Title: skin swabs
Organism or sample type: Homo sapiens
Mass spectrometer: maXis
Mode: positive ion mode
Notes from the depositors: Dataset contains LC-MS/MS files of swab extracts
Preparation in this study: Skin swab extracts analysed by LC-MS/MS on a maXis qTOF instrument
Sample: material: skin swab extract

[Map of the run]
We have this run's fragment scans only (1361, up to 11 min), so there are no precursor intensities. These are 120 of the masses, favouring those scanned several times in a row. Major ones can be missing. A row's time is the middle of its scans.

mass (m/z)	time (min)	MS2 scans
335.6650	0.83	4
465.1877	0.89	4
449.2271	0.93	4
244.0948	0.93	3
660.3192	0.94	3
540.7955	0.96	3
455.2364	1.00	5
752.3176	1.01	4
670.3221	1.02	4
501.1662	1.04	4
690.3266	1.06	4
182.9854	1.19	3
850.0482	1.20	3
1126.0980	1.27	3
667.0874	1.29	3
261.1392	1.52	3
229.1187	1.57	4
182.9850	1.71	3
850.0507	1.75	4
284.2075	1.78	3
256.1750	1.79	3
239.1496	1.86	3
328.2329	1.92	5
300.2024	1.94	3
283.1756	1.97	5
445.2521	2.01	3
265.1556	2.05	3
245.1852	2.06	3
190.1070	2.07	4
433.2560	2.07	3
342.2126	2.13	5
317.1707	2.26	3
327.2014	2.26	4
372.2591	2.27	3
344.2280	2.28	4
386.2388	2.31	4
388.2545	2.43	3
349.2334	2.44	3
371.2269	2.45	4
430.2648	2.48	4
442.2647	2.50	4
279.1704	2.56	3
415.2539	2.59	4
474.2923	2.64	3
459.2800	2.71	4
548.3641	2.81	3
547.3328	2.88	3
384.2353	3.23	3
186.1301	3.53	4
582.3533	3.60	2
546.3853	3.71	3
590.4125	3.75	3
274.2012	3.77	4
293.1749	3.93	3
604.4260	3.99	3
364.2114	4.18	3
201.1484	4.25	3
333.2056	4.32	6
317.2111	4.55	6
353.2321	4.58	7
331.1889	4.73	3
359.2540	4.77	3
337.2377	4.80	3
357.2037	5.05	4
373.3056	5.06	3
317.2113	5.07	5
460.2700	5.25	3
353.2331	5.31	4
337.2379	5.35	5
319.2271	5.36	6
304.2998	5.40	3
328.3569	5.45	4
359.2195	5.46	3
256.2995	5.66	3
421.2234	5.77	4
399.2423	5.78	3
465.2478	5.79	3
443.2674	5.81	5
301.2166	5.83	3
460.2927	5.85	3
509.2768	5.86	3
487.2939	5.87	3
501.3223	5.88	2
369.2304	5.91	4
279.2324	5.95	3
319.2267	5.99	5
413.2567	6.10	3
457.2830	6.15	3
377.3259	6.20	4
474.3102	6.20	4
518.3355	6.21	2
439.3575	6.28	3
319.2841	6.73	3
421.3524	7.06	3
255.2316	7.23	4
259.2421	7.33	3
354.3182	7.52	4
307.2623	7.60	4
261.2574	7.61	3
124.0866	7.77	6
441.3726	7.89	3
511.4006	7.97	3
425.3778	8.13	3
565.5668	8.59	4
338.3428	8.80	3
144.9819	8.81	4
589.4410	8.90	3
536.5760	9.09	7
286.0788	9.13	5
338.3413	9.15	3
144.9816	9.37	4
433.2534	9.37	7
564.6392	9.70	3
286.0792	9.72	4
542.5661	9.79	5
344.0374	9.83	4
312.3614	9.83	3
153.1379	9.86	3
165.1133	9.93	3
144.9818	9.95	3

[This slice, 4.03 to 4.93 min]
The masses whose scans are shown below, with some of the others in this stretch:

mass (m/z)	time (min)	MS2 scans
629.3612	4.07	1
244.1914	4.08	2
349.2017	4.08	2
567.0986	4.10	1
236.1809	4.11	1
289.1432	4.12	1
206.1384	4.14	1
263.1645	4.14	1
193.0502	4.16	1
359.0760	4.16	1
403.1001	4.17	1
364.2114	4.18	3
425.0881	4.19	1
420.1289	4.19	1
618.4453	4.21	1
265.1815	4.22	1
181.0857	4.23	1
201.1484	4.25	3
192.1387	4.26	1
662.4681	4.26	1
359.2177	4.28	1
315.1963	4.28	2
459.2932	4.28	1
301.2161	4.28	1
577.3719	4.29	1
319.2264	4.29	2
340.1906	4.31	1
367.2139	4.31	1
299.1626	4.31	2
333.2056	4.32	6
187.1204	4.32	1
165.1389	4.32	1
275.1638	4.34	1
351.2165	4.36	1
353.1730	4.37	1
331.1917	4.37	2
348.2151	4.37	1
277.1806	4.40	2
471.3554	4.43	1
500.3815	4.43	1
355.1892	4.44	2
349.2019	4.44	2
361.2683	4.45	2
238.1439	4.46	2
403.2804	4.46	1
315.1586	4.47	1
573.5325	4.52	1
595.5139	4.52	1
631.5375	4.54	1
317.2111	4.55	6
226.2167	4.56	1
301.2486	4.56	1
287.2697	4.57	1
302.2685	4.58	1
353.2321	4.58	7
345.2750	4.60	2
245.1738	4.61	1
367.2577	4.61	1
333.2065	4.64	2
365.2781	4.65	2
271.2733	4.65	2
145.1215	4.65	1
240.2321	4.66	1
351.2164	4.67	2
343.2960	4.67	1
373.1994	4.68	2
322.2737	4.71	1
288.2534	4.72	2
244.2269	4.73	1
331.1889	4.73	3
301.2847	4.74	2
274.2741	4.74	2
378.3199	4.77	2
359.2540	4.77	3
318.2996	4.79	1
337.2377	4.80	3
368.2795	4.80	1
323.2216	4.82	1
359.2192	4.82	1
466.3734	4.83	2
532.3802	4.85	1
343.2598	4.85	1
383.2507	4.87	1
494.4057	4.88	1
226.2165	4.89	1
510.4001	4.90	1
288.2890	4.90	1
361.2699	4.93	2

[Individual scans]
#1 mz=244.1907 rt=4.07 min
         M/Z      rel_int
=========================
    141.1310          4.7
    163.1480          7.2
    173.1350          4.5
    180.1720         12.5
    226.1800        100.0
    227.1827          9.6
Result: Ion C13H26NO3+, likely [M+H]+ of C13H25NO3; structure open. A better scan would help confirm this. Estimated probability 0.83.
Chance of each structure for C13H25NO3 [M+H]+: N-Undecanoylglycine, CCCCCCCCCCC(=O)NCC(=O)O: 0.19; other: 0.81
Peak formulas, by exact mass: 163.1480 = C12H19+; 226.1800 = C13H24NO2+ (loss of H2O)

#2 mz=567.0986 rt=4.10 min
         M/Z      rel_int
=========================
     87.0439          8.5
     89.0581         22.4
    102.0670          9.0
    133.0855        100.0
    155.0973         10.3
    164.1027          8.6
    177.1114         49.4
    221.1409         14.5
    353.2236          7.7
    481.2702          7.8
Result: Small ions: 89.0581 C4H9O2+, 87.0439 C4H7O2+. Commonly read as 89.0581 (polyethylene glycol unit), though other structures fit.

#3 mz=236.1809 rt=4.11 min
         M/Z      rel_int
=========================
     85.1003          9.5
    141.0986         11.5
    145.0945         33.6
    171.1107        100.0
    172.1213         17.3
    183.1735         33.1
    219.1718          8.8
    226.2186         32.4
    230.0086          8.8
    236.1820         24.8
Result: Small ions: 85.1003 C6H13+.

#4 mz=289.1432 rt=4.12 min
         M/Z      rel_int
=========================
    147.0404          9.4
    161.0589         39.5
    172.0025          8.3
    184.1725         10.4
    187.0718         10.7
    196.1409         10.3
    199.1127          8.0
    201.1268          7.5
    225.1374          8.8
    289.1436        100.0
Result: Best ion formula, uncertain: C17H21O4+.

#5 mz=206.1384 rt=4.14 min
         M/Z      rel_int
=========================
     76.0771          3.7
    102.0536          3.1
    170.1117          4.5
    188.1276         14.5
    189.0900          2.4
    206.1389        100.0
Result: C9H19NO4, seen as [M+H]+; assigned to Dexpanthenol, CC(C)(CO)C(O)C(=O)NCCCO. Estimated probability 0.93. Class: Fatty Acyls.
Chance of each structure for C9H19NO4 [M+H]+: Dexpanthenol, CC(C)(CO)C(O)C(=O)NCCCO: 0.93; other: 0.07
Peak formulas, by exact mass: 76.0771 = C3H10NO+; 102.0536 = C4H8NO2+ from *C(=O)NCCCO; 188.1276 = C9H18NO3+ (loss of H2O); 206.1389 = C9H20NO4+ precursor

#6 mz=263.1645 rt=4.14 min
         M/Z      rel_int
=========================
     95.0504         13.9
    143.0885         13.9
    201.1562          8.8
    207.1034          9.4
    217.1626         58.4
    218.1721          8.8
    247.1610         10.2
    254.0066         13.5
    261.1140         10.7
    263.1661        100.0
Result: Best ion formula, uncertain: C16H23O3+. A better scan would help confirm this.

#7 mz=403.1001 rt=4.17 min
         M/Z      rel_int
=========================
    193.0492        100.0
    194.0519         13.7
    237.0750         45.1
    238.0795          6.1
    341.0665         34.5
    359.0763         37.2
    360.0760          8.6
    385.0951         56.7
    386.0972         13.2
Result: Tentatively O=C(O)c1ccc(C(=O)OCCOC(=O)c2ccc(C(=O)OCCO)cc2)cc1 (C20H18O9, [M+H]+). Estimated probability 0.51. Class: Benzene and substituted derivatives. A better scan would help confirm this.
Chance of each structure for C20H18O9 [M+H]+: O=C(O)c1ccc(C(=O)OCCOC(=O)c2ccc(C(=O)OCCO)cc2)cc1: 0.51; O=C(O)c1ccc(C(=O)OCCOCCOC(=O)c2ccc(C(=O)O)cc2)cc1: 0.03; other: 0.46
Peak formulas, by exact mass: 193.0492 = C10H9O4+; 237.0750 = C12H13O5+; 341.0665 = C18H13O7+ (loss of C2H6O2); 359.0763 = C18H15O8+ (loss of C2H4O); 385.0951 = C20H17O8+ (loss of H2O)

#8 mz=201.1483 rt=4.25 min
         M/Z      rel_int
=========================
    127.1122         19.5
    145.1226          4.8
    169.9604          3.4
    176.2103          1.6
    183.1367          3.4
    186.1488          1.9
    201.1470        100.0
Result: The ion is C11H21O3+. Estimated probability 1.00.
Peak formulas, by exact mass: 127.1122 = C8H15O+ (loss of C3H6O2); 145.1226 = C8H17O2+ (loss of C3H4O); 183.1367 = C11H19O2+ (loss of H2O); 201.1470 = C11H21O3+ precursor

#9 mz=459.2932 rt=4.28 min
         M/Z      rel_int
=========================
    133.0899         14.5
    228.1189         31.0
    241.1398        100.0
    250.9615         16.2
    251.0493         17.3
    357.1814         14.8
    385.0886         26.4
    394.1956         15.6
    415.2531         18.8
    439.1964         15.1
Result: The ion is C22H44NaO8+. This ion alone may not settle the call. Some main peaks are unassigned, so the spectrum may be mixed.

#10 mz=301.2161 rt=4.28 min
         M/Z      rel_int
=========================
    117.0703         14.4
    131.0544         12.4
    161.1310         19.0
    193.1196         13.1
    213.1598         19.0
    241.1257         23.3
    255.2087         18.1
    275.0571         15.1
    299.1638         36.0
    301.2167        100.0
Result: Best ion formula, uncertain: C20H29O2+. A better scan would help confirm this. Some main peaks are unassigned, so the spectrum may be mixed.

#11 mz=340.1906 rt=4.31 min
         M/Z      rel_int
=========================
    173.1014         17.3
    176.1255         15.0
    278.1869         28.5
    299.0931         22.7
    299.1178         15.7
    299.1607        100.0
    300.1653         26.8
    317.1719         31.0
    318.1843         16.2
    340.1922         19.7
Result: Best ion formula, uncertain: C21H26NO3+. Some main peaks are unassigned, so the spectrum may be mixed.

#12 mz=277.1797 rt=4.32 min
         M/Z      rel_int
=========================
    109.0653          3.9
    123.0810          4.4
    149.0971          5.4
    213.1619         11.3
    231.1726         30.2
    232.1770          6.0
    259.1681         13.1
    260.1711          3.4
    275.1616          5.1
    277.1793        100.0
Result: The ion is C17H25O3+. Estimated probability 1.00.
Peak formulas, by exact mass: 109.0653 = C7H9O+; 123.0810 = C8H11O+; 149.0971 = C10H13O+; 213.1619 = C16H21+ (loss of CH2O2 + H2O); 231.1726 = C16H23O+ (loss of CH2O2); 259.1681 = C17H23O2+ (loss of H2O); 277.1793 = C17H25O3+ precursor

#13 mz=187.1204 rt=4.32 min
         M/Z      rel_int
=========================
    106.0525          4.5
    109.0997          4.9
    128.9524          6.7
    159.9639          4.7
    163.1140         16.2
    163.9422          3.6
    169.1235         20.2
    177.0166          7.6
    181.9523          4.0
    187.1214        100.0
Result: The ion is C10H16N2Na+. This ion alone may not settle the call.

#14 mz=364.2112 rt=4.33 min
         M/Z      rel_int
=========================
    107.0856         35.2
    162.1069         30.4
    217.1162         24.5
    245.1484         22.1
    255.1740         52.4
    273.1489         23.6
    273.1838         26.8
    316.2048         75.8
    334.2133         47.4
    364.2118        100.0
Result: Best ion formula, uncertain: C20H30NO5+. A better scan would help confirm this.

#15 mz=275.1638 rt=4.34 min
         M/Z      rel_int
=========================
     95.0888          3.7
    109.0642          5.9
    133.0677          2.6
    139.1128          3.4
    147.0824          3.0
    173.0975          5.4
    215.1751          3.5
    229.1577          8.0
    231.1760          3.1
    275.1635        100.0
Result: The ion is C17H23O3+. Estimated probability 0.92.
Chance of each structure for C17H22O3 [M+H]+: CC1(C(=O)O)CCCC2(C)C3=CC(=O)CCC3=CCC12: 0.12; Podocarpic acid, CC1(C(=O)O)CCCC2(C)c3cc(O)ccc3CCC12: 0.10; other: 0.78
Peak formulas, by exact mass: 109.0642 = C7H9O+; 139.1128 = C9H15O+; 173.0975 = C12H13O+; 229.1577 = C16H21O+ (loss of CH2O2); 231.1760 = C16H23O+ (loss of CO2); 275.1635 = C17H23O3+ precursor

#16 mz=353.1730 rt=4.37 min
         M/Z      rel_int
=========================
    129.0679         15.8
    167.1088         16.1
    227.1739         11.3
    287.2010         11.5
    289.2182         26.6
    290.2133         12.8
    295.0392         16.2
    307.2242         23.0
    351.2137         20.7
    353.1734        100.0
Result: The ion is C20H26NaO4+. This ion alone may not settle the call. Some main peaks are unassigned, so the spectrum may be mixed.

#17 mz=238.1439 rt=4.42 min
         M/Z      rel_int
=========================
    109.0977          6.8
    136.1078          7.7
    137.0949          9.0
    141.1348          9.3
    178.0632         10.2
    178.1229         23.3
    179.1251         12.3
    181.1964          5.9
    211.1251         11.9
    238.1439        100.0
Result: Best ion formula, uncertain: C13H20NO3+. A better scan would help confirm this.

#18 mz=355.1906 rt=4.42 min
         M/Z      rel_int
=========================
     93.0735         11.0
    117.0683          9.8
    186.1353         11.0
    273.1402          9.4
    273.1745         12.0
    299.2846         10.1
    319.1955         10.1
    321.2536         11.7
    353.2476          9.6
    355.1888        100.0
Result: Best ion formula, uncertain: C20H28NaO4+. This ion alone may not settle the call.

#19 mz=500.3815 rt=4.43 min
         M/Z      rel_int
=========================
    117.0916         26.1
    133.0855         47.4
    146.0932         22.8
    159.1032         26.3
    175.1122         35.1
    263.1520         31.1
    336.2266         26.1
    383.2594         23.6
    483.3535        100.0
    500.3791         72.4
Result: Formula candidates: C30H50N3O3+ 0.49. Neutral losses: NH3 to 483.3535.

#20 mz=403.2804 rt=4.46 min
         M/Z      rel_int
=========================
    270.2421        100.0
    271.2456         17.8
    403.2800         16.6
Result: Best ion formula, uncertain: C20H39N2O6+. Estimated probability 0.52.
Chance of each structure for C20H38N2O6 [M+H]+: CCCCCCCCCCCC(=O)N(CCO)CCN(CC(=O)O)CC(=O)O: 0.43; other: 0.57
Peak formulas, by exact mass: 270.2421 = C16H32NO2+; 403.2800 = C20H39N2O6+ precursor

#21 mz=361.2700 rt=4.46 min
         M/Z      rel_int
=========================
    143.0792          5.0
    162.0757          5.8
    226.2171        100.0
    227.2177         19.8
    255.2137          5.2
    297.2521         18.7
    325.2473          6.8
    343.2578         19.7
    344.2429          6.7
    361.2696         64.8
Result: Ion C18H37N2O5+, likely [M+H]+ of C18H36N2O5; structure open. Estimated probability 0.75.
Chance of each structure for C18H36N2O5 [M+H]+: CCCCCCCCCCCC(=O)NCCN(CC(=O)O)C(O)CO: 0.50; other: 0.50
Peak formulas, by exact mass: 162.0757 = C6H12NO4+; 226.2171 = C14H28NO+; 297.2521 = C17H33N2O2+ (loss of CH2O2 + H2O); 325.2473 = C18H33N2O3+ (loss of 2 H2O); 343.2578 = C18H35N2O4+ (loss of H2O); 344.2429 = C18H34NO5+ (loss of NH3); 361.2696 = C18H37N2O5+ precursor

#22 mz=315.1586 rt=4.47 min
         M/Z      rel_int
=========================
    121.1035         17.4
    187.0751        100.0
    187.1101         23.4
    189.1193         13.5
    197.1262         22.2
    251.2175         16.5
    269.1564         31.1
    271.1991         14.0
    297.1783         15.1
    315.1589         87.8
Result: Best ion formula, uncertain: C19H23O4+.

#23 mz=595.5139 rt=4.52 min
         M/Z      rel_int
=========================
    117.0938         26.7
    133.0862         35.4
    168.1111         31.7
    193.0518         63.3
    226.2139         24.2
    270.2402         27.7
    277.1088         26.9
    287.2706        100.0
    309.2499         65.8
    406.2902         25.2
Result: Ion C32H68N4NaO4+, likely [2M+Na]+ of C16H34N2O2; structure open. This ion alone may not settle the call. Estimated probability 0.73.
Peak formulas, by exact mass: 226.2139 = C14H28NO+; 270.2402 = C16H32NO2+

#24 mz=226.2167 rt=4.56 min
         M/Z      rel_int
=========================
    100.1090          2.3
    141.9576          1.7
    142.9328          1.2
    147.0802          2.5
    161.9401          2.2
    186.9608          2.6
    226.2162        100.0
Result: Best ion formula, uncertain: C14H28NO+. This ion alone may not settle the call.

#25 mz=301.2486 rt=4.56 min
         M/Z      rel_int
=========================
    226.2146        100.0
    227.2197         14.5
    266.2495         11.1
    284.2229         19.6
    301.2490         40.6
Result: Best ion formula, uncertain: C16H33N2O3+. A better scan would help confirm this. Estimated probability 0.77.
Peak formulas, by exact mass: 226.2146 = C14H28NO+ (loss of C2H5NO2); 284.2229 = C16H30NO3+ (loss of NH3); 301.2490 = C16H33N2O3+ precursor

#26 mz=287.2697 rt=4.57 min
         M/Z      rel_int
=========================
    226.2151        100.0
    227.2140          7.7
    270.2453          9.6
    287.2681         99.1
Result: Comes out with scan 23, and the two masses fit one molecule, C16H34N2O2, as [2M+Na]+ there and [M+H]+ here. So this ion is probably C16H35N2O2+.
Chance of each structure for C16H34N2O2 [M+H]+: N-[2-(2-hydroxyethylamino)ethyl]dodecanamide, CCCCCCCCCCCC(=O)NCCNCCO: 0.47; N-(2-aminoethyl)-N-(2-hydroxyethyl)dodecanamide, CCCCCCCCCCCC(=O)N(CCN)CCO: 0.05; other: 0.48
Peak formulas, by exact mass: 226.2151 = C14H28NO+ (loss of C2H7NO); 227.2140 = C13H27N2O+ (loss of C3H8O); 270.2453 = C16H32NO2+ (loss of NH3); 287.2681 = C16H35N2O2+ precursor

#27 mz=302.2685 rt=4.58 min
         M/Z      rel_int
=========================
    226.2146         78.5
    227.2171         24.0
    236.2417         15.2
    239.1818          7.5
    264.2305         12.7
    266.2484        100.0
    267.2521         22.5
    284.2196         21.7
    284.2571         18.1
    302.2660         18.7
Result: Ion C17H36NO3+, likely [M+H]+ of C17H35NO3; structure open. Estimated probability 0.91.
Chance of each structure for C17H35NO3 [M+H]+: 2-(hydroxymethyl)-6-undecylpiperidine-3,4-diol, CCCCCCCCCCCC1CC(O)C(O)C(CO)N1: 0.07; 2-dodecyl-5-(hydroxymethyl)pyrrolidine-3,4-diol, CCCCCCCCCCCCC1NC(CO)C(O)C1O: 0.06; other: 0.87
Peak formulas, by exact mass: 226.2146 = C14H28NO+ (loss of C3H8O2); 266.2484 = C17H32NO+ (loss of 2 H2O); 284.2571 = C17H34NO2+ (loss of H2O); 302.2660 = C17H36NO3+ precursor

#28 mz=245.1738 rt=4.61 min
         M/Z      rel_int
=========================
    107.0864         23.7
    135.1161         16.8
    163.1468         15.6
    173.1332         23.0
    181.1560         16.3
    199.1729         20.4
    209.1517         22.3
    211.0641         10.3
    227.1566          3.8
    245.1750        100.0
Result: Ion C13H25O4+, likely [M+H]+ of C13H24O4; structure open. Estimated probability 0.81.
Peak formulas, by exact mass: 107.0864 = C8H11+; 135.1161 = C10H15+; 163.1468 = C12H19+; 173.1332 = C13H17+; 209.1517 = C13H21O2+ (loss of 2 H2O); 245.1750 = C13H25O4+ precursor

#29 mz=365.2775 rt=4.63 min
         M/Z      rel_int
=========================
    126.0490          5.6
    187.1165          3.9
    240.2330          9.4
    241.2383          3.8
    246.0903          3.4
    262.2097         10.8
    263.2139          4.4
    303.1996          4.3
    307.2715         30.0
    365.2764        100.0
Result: Likely Lauramidopropyl betaine, CCCCCCCCCCCC(=O)NCCC[N+](C)(C)CC(=O)[O-] or a close isomer (C19H38N2O3, [M+Na]+). Estimated probability 0.89.
Peak formulas, by exact mass: 240.2330 = C15H30NO+; 365.2764 = C19H38N2NaO3+ precursor

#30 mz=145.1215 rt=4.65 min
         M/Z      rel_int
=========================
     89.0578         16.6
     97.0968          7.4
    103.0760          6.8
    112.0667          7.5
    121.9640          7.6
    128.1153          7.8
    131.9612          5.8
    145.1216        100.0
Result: Ion C8H17O2+, likely [M+H]+ of C8H16O2; structure open.

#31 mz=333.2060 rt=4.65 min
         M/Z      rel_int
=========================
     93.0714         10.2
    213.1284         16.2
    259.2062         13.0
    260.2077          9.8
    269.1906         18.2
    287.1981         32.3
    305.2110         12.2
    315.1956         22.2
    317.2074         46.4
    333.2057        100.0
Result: The ion is C20H29O4+. Estimated probability 0.99.
Peak formulas, by exact mass: 93.0714 = C7H9+; 213.1284 = C15H17O+; 259.2062 = C18H27O+ (loss of C2H2O3); 269.1906 = C19H25O+ (loss of CH2O2 + H2O); 287.1981 = C19H27O2+ (loss of CH2O2); 305.2110 = C19H29O3+ (loss of CO); 315.1956 = C20H27O3+ (loss of H2O); 333.2057 = C20H29O4+ precursor

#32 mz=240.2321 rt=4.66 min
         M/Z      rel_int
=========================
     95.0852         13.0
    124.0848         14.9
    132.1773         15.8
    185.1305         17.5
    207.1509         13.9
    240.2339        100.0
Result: The ion is C15H30NO+. Possibly formed in the source.

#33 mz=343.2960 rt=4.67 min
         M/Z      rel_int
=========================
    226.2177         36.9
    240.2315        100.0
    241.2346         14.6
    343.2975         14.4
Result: Appears at about the same time as scan 29, and together they fit one molecule, C19H38N2O3, as [M+Na]+ there and [M+H]+ here. The ion is then C19H39N2O3+.
Peak formulas, by exact mass: 226.2177 = C14H28NO+; 240.2315 = C15H30NO+; 343.2975 = C19H39N2O3+ precursor

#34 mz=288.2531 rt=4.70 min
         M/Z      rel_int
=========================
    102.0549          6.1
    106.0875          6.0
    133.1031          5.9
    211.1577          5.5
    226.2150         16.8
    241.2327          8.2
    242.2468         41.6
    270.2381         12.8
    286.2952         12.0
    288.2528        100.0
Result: Ion C16H34NO3+, likely [M+H]+ of C16H33NO3; structure open. Estimated probability 0.83. Class: Carboxylic acids and derivatives.
Peak formulas, by exact mass: 102.0549 = C4H8NO2+; 106.0875 = C4H12NO2+; 226.2150 = C14H28NO+ (loss of C2H6O2); 242.2468 = C15H32NO+ (loss of CH2O2); 288.2528 = C16H34NO3+ precursor

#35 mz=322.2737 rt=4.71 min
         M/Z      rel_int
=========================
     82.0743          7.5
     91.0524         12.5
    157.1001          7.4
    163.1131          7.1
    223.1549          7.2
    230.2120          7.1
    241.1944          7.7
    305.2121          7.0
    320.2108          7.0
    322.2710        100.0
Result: Best ion formula, uncertain: C20H36NO2+.

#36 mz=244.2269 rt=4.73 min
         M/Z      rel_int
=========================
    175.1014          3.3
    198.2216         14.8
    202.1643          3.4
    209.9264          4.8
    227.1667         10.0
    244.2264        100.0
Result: Ion C14H30NO2+, likely [M+H]+ of C14H29NO2; structure open.

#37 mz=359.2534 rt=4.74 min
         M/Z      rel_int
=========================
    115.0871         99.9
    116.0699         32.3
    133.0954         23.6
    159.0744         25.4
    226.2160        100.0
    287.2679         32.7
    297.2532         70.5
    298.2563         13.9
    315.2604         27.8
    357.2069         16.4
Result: Ion C18H35N2O5+, likely [M+H]+ of C18H34N2O5; structure open. Estimated probability 0.89. Class: Carboxylic acids and derivatives.
Peak formulas, by exact mass: 115.0871 = C5H11N2O+; 116.0699 = C5H10NO2+; 133.0954 = C5H13N2O2+; 159.0744 = C6H11N2O3+; 226.2160 = C14H28NO+; 287.2679 = C16H35N2O2+ (loss of C2O3); 297.2532 = C17H33N2O2+ (loss of CH2O3); 315.2604 = C17H35N2O3+ (loss of CO2)

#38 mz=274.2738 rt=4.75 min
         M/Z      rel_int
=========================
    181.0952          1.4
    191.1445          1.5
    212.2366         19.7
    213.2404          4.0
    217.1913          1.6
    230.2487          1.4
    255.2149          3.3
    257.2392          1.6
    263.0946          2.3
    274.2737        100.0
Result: The ion is C16H36NO2+. Estimated probability 0.94.
Peak formulas, by exact mass: 212.2366 = C14H30N+ (loss of C2H6O2); 230.2487 = C14H32NO+ (loss of C2H4O); 274.2737 = C16H36NO2+ precursor

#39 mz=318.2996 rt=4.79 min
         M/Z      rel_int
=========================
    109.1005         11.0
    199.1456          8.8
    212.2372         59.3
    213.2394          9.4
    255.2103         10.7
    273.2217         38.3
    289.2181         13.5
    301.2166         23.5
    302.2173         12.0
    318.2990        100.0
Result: Best ion formula, uncertain: C18H40NO3+.

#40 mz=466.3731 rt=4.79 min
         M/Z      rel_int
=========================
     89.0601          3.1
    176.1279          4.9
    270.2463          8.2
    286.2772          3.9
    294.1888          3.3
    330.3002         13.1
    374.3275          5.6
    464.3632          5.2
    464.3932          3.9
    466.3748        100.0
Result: Best ion formula, uncertain: C24H52NO7+. The call may need more than this one scan. Estimated probability 0.57.
Peak formulas, by exact mass: 176.1279 = C8H18NO3+; 294.1888 = C13H28NO6+; 330.3002 = C19H40NO3+; 374.3275 = C21H44NO4+ (loss of C3H8O3); 466.3748 = C24H52NO7+ precursor

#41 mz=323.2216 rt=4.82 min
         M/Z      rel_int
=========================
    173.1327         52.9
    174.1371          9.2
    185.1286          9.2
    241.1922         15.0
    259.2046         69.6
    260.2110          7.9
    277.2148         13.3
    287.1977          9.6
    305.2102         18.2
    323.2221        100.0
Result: The ion is C19H31O4+. Estimated probability 0.99.
Peak formulas, by exact mass: 173.1327 = C13H17+; 241.1922 = C18H25+; 259.2046 = C18H27O+ (loss of CH2O2 + H2O); 277.2148 = C18H29O2+ (loss of CH2O2); 287.1977 = C19H27O2+ (loss of 2 H2O); 305.2102 = C19H29O3+ (loss of H2O); 323.2221 = C19H31O4+ precursor

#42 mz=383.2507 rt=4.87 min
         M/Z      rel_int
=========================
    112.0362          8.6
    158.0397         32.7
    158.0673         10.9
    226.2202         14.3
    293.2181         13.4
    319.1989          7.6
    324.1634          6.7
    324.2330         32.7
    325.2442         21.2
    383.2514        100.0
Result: Not annotated.

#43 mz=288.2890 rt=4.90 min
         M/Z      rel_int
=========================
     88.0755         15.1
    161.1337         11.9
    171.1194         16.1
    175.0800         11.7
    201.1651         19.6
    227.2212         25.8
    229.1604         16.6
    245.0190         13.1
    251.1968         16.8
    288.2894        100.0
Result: The ion is C17H38NO2+. A better scan would help confirm this.

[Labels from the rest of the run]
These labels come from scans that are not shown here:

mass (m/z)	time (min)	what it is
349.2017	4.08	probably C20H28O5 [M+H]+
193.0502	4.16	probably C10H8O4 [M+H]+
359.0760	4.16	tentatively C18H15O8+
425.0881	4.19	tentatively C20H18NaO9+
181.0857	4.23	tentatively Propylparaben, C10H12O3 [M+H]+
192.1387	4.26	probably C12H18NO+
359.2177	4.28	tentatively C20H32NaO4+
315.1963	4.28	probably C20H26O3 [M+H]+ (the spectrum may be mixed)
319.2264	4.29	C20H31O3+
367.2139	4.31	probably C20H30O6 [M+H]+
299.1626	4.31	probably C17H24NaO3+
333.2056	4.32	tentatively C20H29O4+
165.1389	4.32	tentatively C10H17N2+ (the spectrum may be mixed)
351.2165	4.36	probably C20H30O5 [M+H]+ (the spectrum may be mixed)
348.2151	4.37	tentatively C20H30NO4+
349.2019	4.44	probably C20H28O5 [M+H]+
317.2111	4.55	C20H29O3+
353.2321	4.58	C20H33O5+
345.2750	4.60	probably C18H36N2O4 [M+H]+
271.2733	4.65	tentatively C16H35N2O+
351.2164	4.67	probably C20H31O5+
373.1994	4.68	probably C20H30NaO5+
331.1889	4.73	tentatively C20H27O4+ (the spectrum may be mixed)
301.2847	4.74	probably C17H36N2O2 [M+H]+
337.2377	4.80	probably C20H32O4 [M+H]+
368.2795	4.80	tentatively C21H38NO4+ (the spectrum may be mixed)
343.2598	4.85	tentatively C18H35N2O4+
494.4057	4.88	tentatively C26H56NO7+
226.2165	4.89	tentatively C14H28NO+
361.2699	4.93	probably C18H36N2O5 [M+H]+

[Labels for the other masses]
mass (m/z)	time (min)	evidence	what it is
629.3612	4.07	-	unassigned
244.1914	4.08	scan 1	probably C13H25NO3 [M+H]+
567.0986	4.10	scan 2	unassigned
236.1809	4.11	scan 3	unassigned
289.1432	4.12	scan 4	tentatively C17H21O4+
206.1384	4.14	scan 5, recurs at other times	Dexpanthenol, C9H19NO4 [M+H]+ (perhaps background, or a peak's tail)
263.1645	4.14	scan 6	tentatively C16H23O3+
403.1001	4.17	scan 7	tentatively O=C(O)c1ccc(C(=O)OCCOC(=O)c2ccc(C(=O)OCCO)cc2)cc1, C20H18O9 [M+H]+, usually a lab contaminant
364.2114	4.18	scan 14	tentatively C20H30NO5+
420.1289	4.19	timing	probably [M+NH4]+ of the molecule that gives 403.1001 (C20H18O9), usually a lab contaminant
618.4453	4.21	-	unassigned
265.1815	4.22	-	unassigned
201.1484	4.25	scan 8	C11H21O3+
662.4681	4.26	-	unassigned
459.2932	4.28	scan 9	probably C22H44NaO8+ (the spectrum may be mixed)
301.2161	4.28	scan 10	tentatively C20H29O2+ (the spectrum may be mixed)
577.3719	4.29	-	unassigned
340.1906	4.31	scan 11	tentatively C21H26NO3+ (the spectrum may be mixed)
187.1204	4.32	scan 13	probably C10H16N2Na+
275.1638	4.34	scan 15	C17H23O3+
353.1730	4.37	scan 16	probably C20H26NaO4+ (the spectrum may be mixed)
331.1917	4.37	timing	probably [M+H-H2O]+ of the molecule that gives 349.2019 (C20H28O5)
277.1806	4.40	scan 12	C17H25O3+
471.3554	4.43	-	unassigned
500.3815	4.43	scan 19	unassigned
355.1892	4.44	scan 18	tentatively C20H28NaO4+
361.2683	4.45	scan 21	probably C18H36N2O5 [M+H]+
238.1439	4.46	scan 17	tentatively C13H20NO3+
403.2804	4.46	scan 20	tentatively C20H39N2O6+
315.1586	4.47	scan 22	tentatively C19H23O4+
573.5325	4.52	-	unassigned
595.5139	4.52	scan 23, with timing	probably [2M+Na]+ of the molecule that gives 287.2697 (C16H34N2O2)
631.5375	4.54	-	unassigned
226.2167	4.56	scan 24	tentatively C14H28NO+
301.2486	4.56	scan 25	tentatively C16H33N2O3+
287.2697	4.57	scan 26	probably C16H34N2O2 [M+H]+
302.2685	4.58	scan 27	probably C17H35NO3 [M+H]+
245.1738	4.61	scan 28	probably C13H24O4 [M+H]+
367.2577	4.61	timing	probably [M+Na]+ of the molecule that gives 345.2750 (C18H36N2O4)
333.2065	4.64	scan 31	C20H29O4+
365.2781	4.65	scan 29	likely Lauramidopropyl betaine or an isomer, C19H38N2O3 [M+Na]+, usually a lab contaminant
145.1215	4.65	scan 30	probably C8H16O2 [M+H]+
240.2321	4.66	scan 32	probably C15H30NO+
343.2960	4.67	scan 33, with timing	probably [M+H]+ of the molecule that gives 365.2781 (likely Lauramidopropyl betaine or an isomer), usually a lab contaminant
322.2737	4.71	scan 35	tentatively C20H36NO2+
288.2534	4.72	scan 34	probably C16H33NO3 [M+H]+
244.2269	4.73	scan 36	probably C14H29NO2 [M+H]+
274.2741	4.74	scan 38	C16H36NO2+
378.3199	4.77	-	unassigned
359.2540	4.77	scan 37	probably C18H34N2O5 [M+H]+
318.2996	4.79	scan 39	tentatively C18H40NO3+
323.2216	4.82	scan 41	C19H31O4+
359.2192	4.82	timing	probably [M+Na]+ of the molecule that gives 337.2377 (C20H32O4)
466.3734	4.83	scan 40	tentatively C24H52NO7+
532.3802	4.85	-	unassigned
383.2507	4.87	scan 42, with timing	probably [M+Na]+ of the molecule that gives 361.2699 (C18H36N2O5)
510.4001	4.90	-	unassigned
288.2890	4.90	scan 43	probably C17H38NO2+

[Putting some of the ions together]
- At 4.17 min, 2 masses probably come from one molecule, tentatively O=C(O)c1ccc(C(=O)OCCOC(=O)c2ccc(C(=O)OCCO)cc2)cc1 (C20H18O9), usually a lab contaminant: 403.1001 [M+H]+ and 420.1289 [M+NH4]+.
- At 4.44 min, 2 masses probably come from one molecule, C20H28O5: 349.2019 [M+H]+ and 331.1917 [M+H-H2O]+.
- At 4.57 min, 2 masses probably come from one molecule, C16H34N2O2: 287.2697 [M+H]+ and 595.5139 [2M+Na]+.
- At 4.60 min, 2 masses probably come from one molecule, C18H36N2O4: 345.2750 [M+H]+ and 367.2577 [M+Na]+.
- At 4.65 min, 2 masses probably come from one molecule, likely Lauramidopropyl betaine or an isomer (C19H38N2O3), usually a lab contaminant: 365.2781 [M+Na]+ and 343.2960 [M+H]+.
- At 4.80 min, 2 masses probably come from one molecule, C20H32O4: 337.2377 [M+H]+ and 359.2192 [M+Na]+.
- At 4.93 min, 2 masses probably come from one molecule, C18H36N2O5: 361.2699 [M+H]+ and 383.2507 [M+Na]+.